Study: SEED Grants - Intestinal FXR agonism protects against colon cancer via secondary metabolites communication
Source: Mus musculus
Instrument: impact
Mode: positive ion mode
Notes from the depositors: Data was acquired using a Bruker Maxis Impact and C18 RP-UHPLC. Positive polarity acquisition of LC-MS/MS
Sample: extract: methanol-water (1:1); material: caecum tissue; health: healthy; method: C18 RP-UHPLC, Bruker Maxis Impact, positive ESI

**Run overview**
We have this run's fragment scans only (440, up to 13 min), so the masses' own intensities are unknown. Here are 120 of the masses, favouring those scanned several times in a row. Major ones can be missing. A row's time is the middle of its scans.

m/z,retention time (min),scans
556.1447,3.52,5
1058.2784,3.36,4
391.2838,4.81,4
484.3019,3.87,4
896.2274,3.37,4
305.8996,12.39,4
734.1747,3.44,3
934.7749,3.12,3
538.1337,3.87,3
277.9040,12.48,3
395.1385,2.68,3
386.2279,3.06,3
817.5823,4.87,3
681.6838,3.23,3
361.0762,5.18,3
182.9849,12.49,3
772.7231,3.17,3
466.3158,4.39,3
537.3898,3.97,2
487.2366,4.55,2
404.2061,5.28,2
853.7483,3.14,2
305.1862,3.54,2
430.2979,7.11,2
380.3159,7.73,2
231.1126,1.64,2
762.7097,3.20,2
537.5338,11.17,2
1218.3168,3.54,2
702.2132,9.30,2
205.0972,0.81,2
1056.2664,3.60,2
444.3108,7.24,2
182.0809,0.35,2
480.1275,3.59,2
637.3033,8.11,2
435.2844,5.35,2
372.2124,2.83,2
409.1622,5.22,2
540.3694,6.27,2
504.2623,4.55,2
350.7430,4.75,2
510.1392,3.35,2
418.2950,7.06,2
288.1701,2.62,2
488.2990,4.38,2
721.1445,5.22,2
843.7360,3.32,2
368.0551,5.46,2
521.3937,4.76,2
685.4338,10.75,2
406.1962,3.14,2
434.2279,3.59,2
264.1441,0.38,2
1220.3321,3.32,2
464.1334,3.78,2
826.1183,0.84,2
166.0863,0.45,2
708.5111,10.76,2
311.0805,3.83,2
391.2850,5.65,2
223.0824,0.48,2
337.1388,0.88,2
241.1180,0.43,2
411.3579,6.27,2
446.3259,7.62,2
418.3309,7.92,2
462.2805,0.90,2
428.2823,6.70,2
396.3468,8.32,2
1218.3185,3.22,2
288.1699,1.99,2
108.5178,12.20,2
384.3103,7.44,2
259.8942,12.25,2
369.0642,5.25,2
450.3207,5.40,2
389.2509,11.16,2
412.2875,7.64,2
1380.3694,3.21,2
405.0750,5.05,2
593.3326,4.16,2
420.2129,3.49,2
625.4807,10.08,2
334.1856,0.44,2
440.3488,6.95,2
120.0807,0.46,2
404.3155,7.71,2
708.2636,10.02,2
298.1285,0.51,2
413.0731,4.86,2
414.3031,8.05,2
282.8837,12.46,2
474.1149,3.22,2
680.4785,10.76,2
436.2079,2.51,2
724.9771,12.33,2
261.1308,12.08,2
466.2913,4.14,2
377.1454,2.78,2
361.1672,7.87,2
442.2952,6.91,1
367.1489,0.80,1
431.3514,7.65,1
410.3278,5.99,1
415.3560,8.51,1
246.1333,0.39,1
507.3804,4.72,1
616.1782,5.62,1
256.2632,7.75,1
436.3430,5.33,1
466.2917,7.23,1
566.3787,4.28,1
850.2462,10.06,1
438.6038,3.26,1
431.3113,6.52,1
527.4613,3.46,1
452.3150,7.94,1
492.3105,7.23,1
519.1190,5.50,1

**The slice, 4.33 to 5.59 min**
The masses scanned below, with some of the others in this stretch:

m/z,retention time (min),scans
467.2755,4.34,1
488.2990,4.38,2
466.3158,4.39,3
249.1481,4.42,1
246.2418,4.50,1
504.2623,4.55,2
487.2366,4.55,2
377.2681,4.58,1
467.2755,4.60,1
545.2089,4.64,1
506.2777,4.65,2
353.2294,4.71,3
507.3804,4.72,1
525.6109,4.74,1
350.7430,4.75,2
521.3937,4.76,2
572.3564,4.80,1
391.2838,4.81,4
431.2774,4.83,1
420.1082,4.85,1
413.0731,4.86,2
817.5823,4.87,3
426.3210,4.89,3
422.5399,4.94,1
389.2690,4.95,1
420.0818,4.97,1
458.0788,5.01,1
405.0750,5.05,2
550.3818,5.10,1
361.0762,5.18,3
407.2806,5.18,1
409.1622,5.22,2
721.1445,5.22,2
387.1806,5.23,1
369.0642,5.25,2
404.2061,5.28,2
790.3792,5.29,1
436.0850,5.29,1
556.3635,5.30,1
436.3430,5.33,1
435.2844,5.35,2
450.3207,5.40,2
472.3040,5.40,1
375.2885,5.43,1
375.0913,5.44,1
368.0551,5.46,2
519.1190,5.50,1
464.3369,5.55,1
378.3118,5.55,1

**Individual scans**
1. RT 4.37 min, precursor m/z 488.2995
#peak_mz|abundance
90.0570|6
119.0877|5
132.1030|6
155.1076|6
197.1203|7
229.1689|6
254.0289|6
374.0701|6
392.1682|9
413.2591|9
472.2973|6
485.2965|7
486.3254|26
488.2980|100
Tentative composition C26H43NNaO6+. This scan alone may not settle the call.

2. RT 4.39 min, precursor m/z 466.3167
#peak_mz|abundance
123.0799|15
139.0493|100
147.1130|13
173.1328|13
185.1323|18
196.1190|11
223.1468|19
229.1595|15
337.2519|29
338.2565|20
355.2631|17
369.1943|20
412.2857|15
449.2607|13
Precursor loses 3 H2O to 412.2857. The ion is C26H44NO6+. This scan alone may not settle the call.

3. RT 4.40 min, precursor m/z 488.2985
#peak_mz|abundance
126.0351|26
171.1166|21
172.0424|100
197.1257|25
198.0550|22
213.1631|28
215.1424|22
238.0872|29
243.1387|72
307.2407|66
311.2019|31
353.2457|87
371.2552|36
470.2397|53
Tentative composition C26H43NNaO6+. This scan alone may not settle the call.

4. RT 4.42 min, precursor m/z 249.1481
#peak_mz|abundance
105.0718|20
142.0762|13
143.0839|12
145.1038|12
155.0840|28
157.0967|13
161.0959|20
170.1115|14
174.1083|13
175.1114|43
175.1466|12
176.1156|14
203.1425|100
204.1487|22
Precursor loses CH2O2 to 203.1425, C2H2O3 to 175.1466. The ion is C15H21O3+. This scan alone may not settle the call.

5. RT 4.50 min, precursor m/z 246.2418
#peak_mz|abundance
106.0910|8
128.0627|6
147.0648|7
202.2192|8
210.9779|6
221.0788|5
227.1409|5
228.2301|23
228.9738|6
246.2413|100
The ion is C14H32NO2+. This scan alone may not settle the call.

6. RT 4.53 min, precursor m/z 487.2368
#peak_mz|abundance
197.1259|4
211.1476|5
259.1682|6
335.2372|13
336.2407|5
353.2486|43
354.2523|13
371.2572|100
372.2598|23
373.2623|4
Tentative composition C24H39O8S+. This scan alone may not settle the call. Some main peaks are unassigned, so the spectrum may be mixed.

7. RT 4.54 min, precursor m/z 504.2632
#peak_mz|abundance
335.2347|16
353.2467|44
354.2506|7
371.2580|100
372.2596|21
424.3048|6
The ion is C24H42NO8S+. This scan alone may not settle the call.

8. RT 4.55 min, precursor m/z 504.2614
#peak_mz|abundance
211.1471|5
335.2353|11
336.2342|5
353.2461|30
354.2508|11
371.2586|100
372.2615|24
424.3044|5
C24H42NO8S+; most likely C24H38O8S as [M+NH4]+. No structure assigned.

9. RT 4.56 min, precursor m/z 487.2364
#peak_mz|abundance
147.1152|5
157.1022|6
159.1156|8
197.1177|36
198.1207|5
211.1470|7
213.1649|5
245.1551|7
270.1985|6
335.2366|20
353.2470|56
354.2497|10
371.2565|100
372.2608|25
Comes out with scan 8, and the two masses fit one molecule, C24H38O8S, as [M+NH4]+ there and [M+H]+ here. The ion is then C24H39O8S+.

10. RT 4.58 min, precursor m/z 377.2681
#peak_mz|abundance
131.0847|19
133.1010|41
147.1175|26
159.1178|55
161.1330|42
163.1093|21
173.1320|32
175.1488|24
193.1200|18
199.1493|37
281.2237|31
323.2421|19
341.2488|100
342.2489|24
The ion is C23H37O4+. This ion alone may not settle the call.

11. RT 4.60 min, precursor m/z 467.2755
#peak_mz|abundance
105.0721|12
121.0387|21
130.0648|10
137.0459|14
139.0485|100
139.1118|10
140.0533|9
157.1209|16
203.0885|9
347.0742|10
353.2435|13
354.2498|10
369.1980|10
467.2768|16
By mass alone: 139.1118 C9H15O+, 137.0459 C5H5N4O+, 130.0648 C9H8N+. No formula scored well. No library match.

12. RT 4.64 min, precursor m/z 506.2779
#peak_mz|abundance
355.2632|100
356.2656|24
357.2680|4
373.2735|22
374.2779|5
The ion is C24H44NO8S+. This scan alone may not settle the call.

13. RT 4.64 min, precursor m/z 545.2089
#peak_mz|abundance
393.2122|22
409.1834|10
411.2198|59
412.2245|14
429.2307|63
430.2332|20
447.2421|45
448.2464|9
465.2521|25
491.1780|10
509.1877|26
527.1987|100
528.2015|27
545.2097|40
Precursor loses H2O to 527.1987, 2 H2O to 509.1877, SO3 to 465.2521. Tentative formulas, best first: C23H37N4O7S2+ 0.21. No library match.

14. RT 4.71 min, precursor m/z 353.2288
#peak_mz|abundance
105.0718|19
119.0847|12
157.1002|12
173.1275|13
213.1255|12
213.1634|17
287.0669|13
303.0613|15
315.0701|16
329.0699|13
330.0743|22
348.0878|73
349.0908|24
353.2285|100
Tentative composition C18H34NaO5+. This scan alone may not settle the call.

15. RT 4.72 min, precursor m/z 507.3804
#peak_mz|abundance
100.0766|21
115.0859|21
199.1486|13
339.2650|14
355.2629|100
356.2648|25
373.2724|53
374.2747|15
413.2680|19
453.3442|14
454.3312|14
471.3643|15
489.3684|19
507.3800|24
Tentative composition C29H51N2O5+. This scan alone may not settle the call.

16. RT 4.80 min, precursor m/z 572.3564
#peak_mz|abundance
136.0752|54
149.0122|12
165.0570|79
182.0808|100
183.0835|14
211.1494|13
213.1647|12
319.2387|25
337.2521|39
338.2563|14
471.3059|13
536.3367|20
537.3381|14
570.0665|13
Precursor loses 2 H2O to 536.3367. Tentative composition C33H50NO7+. Confidence 0.79.

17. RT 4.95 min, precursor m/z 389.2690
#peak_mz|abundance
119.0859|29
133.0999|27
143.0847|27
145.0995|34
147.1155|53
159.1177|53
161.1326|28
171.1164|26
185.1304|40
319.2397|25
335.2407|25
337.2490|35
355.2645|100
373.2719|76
The ion is C24H37O4+. This scan alone may not settle the call.

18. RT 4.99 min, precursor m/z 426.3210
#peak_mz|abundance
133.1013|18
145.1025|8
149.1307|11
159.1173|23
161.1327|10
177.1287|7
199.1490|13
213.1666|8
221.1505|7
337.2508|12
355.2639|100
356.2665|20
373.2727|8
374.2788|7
C24H44NO5+; most likely C24H40O5 as [M+NH4]+. No structure assigned. Confidence 0.95. Class: Steroids and steroid derivatives.
Structure candidates for C24H40O5 [M+NH4]+, most likely first: Muricholic acid, CC(CCC(=O)O)C1CCC2C3C(O)C(O)C4CC(O)CCC4(C)C3CCC12C, p=0.28 | 1beta,3alpha,7alpha-Trihydroxy-5beta-cholan-24-oic Acid, CC(CCC(=O)O)C1CCC2C3C(O)CC4CC(O)CC(O)C4(C)C3CCC12C, p=0.10 | cholic acid, CC(CCC(=O)O)C1CCC2C3C(O)CC4CC(O)CCC4(C)C3CC(O)C12C, p=0.08 | 1,3,12-Trihydroxycholan-24-oic acid, CC(CCC(=O)O)C1CCC2C3CCC4CC(O)CC(O)C4(C)C3CC(O)C12C, p=0.06 | CC(CCC(=O)O)C1CC(O)C2C3CCC4CC(O)CCC4(C)C3C(O)CC12C, p=0.05 | none of these, p=0.43

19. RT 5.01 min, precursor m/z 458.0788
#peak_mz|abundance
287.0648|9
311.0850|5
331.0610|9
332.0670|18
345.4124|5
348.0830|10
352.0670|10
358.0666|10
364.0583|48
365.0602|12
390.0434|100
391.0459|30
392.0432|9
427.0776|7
Tentative formulas, best first: C22H15F3N3O3S+ 0.47. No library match.

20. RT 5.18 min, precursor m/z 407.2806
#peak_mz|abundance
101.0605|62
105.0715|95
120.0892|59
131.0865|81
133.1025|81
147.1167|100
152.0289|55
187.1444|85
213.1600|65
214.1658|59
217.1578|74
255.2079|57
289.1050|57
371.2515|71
Tentative composition C24H39O5+. This scan alone may not settle the call. Some main peaks are unassigned, so the spectrum may be mixed.

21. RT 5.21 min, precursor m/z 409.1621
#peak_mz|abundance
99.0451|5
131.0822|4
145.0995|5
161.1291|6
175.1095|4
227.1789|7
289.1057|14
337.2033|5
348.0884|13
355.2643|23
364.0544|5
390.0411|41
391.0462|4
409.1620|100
Tentative composition C22H26NaO6+.

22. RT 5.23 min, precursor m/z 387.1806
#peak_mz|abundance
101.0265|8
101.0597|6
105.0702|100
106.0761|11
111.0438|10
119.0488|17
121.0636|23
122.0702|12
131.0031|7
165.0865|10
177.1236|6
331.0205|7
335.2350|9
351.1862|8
[M+H]+ of C22H26O6; best candidate, uncertain: Cc1ccc(C2OC3COC(c4ccc(C)cc4)OC3C(C(O)CO)O2)cc1. Confidence 0.54.
Structure candidates for C22H26O6 [M+H]+, most likely first: Cc1ccc(C2OC3COC(c4ccc(C)cc4)OC3C(C(O)CO)O2)cc1, p=0.54 | none of these, p=0.46

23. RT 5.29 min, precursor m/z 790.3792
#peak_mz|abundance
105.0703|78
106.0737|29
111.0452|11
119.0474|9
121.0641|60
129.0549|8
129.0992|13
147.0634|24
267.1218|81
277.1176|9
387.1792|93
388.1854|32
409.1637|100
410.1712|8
Elutes with scan 22, and the two masses fit one molecule, C22H26O6, as [M+H]+ there and [2M+NH4]+ here. So this ion is probably C44H56NO12+.

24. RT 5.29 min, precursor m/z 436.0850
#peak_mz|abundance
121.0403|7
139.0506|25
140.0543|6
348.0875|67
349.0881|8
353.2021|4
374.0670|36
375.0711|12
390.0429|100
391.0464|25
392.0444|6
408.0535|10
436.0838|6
Precursor loses C2H6O to 390.0429. C23H18NO6S+; most likely C23H17NO6S as [M+H]+. No structure assigned. Confidence 0.81.
Structure candidates for C23H17NO6S [M+H]+, most likely first: CCOC(=S)Nc1ccc2c(c1)C(=O)OC21c2ccc(O)cc2Oc2cc(O)ccc21 (in silico), p=0.11 | none of these, p=0.89

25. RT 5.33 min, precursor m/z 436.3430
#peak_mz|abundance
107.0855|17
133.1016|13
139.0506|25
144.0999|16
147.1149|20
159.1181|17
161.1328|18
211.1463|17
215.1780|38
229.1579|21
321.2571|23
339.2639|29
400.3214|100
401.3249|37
Precursor loses 2 H2O to 400.3214. The ion is C26H46NO4+. This scan alone may not settle the call.

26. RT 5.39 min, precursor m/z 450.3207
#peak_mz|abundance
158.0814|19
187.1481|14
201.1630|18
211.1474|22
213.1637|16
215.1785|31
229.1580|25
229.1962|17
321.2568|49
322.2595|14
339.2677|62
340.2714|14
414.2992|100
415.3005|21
Precursor loses 2 H2O to 414.2992. [M+H]+ of C26H43NO5, probably Glycoursodeoxycholic acid, CC(CCC(=O)NCC(=O)O)C1CCC2C3C(O)CC4CC(O)CCC4(C)C3CCC12C. Confidence 0.81.
Structure candidates for C26H43NO5 [M+H]+, most likely first: Glycoursodeoxycholic acid, CC(CCC(=O)NCC(=O)O)C1CCC2C3C(O)CC4CC(O)CCC4(C)C3CCC12C, p=0.81 | glycodeoxycholic acid, CC(CCC(=O)NCC(=O)O)C1CCC2C3CCC4CC(O)CCC4(C)C3CC(O)C12C, p=0.03 | none of these, p=0.16

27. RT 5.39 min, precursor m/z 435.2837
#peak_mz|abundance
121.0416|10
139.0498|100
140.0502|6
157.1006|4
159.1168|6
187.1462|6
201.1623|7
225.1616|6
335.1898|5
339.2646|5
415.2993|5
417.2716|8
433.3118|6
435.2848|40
Tentative composition C24H39N2O5+. This scan alone may not settle the call. Confidence 0.73.

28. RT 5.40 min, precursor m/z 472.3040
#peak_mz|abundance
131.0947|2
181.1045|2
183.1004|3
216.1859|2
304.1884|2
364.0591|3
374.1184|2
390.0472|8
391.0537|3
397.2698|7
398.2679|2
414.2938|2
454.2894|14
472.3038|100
Comes out with scan 26, and the two masses fit one molecule, C26H43NO5, as [M+H]+ there and [M+Na]+ here. That would make the ion C26H43NNaO5+.

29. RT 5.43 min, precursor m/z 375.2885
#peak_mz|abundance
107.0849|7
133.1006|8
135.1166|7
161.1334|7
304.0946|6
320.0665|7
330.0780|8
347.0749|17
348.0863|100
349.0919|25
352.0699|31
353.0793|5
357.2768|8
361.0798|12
Tentative composition C24H39O3+. This scan alone may not settle the call. Some main peaks are unassigned, so the spectrum may be mixed.

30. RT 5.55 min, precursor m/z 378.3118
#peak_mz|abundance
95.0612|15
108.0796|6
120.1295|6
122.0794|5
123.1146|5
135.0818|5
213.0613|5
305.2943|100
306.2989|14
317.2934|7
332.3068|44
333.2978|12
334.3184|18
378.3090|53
Precursor loses CH2O2 to 332.3068. C22H40N3O2+; most likely C22H39N3O2 as [M+H]+. No structure assigned. This scan alone may not settle the call. Confidence 0.86.
Structure candidates for C22H39N3O2 [M+H]+, most likely first: CCCCCCCCCCCCCCCC1NC(C(=O)O)Cc2[nH]cnc21 (in silico), p=0.16 | none of these, p=0.84

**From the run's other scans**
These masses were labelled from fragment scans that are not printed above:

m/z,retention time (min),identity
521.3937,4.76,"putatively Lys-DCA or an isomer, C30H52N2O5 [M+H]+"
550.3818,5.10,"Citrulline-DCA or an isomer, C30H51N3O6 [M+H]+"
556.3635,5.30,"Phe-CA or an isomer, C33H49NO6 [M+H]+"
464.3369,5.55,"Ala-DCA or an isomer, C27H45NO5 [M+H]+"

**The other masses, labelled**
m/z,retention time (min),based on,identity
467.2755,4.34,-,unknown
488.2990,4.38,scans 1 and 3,tentatively C26H43NNaO6+
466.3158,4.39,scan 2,probably C26H44NO6+
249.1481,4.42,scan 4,probably C15H21O3+
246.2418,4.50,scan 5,probably C14H32NO2+
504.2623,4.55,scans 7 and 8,probably C24H38O8S [M+NH4]+
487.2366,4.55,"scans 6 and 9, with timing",probably [M+H]+ of the molecule that gives 504.2623 (C24H38O8S)
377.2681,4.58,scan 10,probably C23H37O4+
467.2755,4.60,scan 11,unknown
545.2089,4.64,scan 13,unknown
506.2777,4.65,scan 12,probably C24H44NO8S+
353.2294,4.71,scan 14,tentatively C18H34NaO5+
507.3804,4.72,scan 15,tentatively C29H51N2O5+
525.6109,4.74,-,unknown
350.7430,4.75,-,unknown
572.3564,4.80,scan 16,tentatively C33H50NO7+
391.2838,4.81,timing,probably [M+H-H2O]+ of the molecule that gives 426.3210 (C24H40O5)
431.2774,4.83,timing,probably [M+Na]+ of the molecule that gives 426.3210 (C24H40O5)
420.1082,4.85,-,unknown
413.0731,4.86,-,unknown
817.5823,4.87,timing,probably [2M+H]+ of the molecule that gives 426.3210 (C24H40O5)
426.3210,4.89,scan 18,probably C24H40O5 [M+NH4]+
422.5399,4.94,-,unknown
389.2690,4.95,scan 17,probably C24H37O4+
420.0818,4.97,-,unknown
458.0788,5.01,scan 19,unknown
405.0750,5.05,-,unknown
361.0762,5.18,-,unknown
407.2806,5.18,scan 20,tentatively C24H39O5+ (the spectrum may be mixed)
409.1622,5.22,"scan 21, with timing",probably [M+Na]+ of the molecule that gives 387.1806 (C22H26O6)
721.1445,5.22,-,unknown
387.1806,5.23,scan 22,"tentatively Cc1ccc(C2OC3COC(c4ccc(C)cc4)OC3C(C(O)CO)O2)cc1, C22H26O6 [M+H]+"
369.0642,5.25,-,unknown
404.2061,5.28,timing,probably [M+NH4]+ of the molecule that gives 387.1806 (C22H26O6)
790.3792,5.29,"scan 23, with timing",probably [2M+NH4]+ of the molecule that gives 387.1806 (C22H26O6)
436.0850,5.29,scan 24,probably C23H17NO6S [M+H]+
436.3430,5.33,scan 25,probably C26H46NO4+
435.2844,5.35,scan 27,tentatively C24H39N2O5+
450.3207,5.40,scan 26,"likely Glycoursodeoxycholic acid, C26H43NO5 [M+H]+"
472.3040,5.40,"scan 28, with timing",probably [M+Na]+ of the molecule that gives 450.3207 (likely Glycoursodeoxycholic acid)
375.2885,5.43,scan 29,tentatively C24H39O3+ (the spectrum may be mixed)
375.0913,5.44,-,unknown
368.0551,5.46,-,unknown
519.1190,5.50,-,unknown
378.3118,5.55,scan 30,probably C22H39N3O2 [M+H]+

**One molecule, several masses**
- At 4.55 min, 2 masses probably come from one molecule, C24H38O8S: 504.2623 [M+NH4]+ and 487.2366 [M+H]+.
- At 4.89 min, 4 masses probably come from one molecule, C24H40O5: 426.3210 [M+NH4]+, 431.2774 [M+Na]+, 391.2838 [M+H-H2O]+ and 817.5823 [2M+H]+.
- At 5.23 min, 4 masses probably come from one molecule, tentatively Cc1ccc(C2OC3COC(c4ccc(C)cc4)OC3C(C(O)CO)O2)cc1 (C22H26O6): 387.1806 [M+H]+, 409.1622 [M+Na]+, 404.2061 [M+NH4]+ and 790.3792 [2M+NH4]+.
- At 5.40 min, 2 masses probably come from one molecule, likely Glycoursodeoxycholic acid (C26H43NO5): 450.3207 [M+H]+ and 472.3040 [M+Na]+.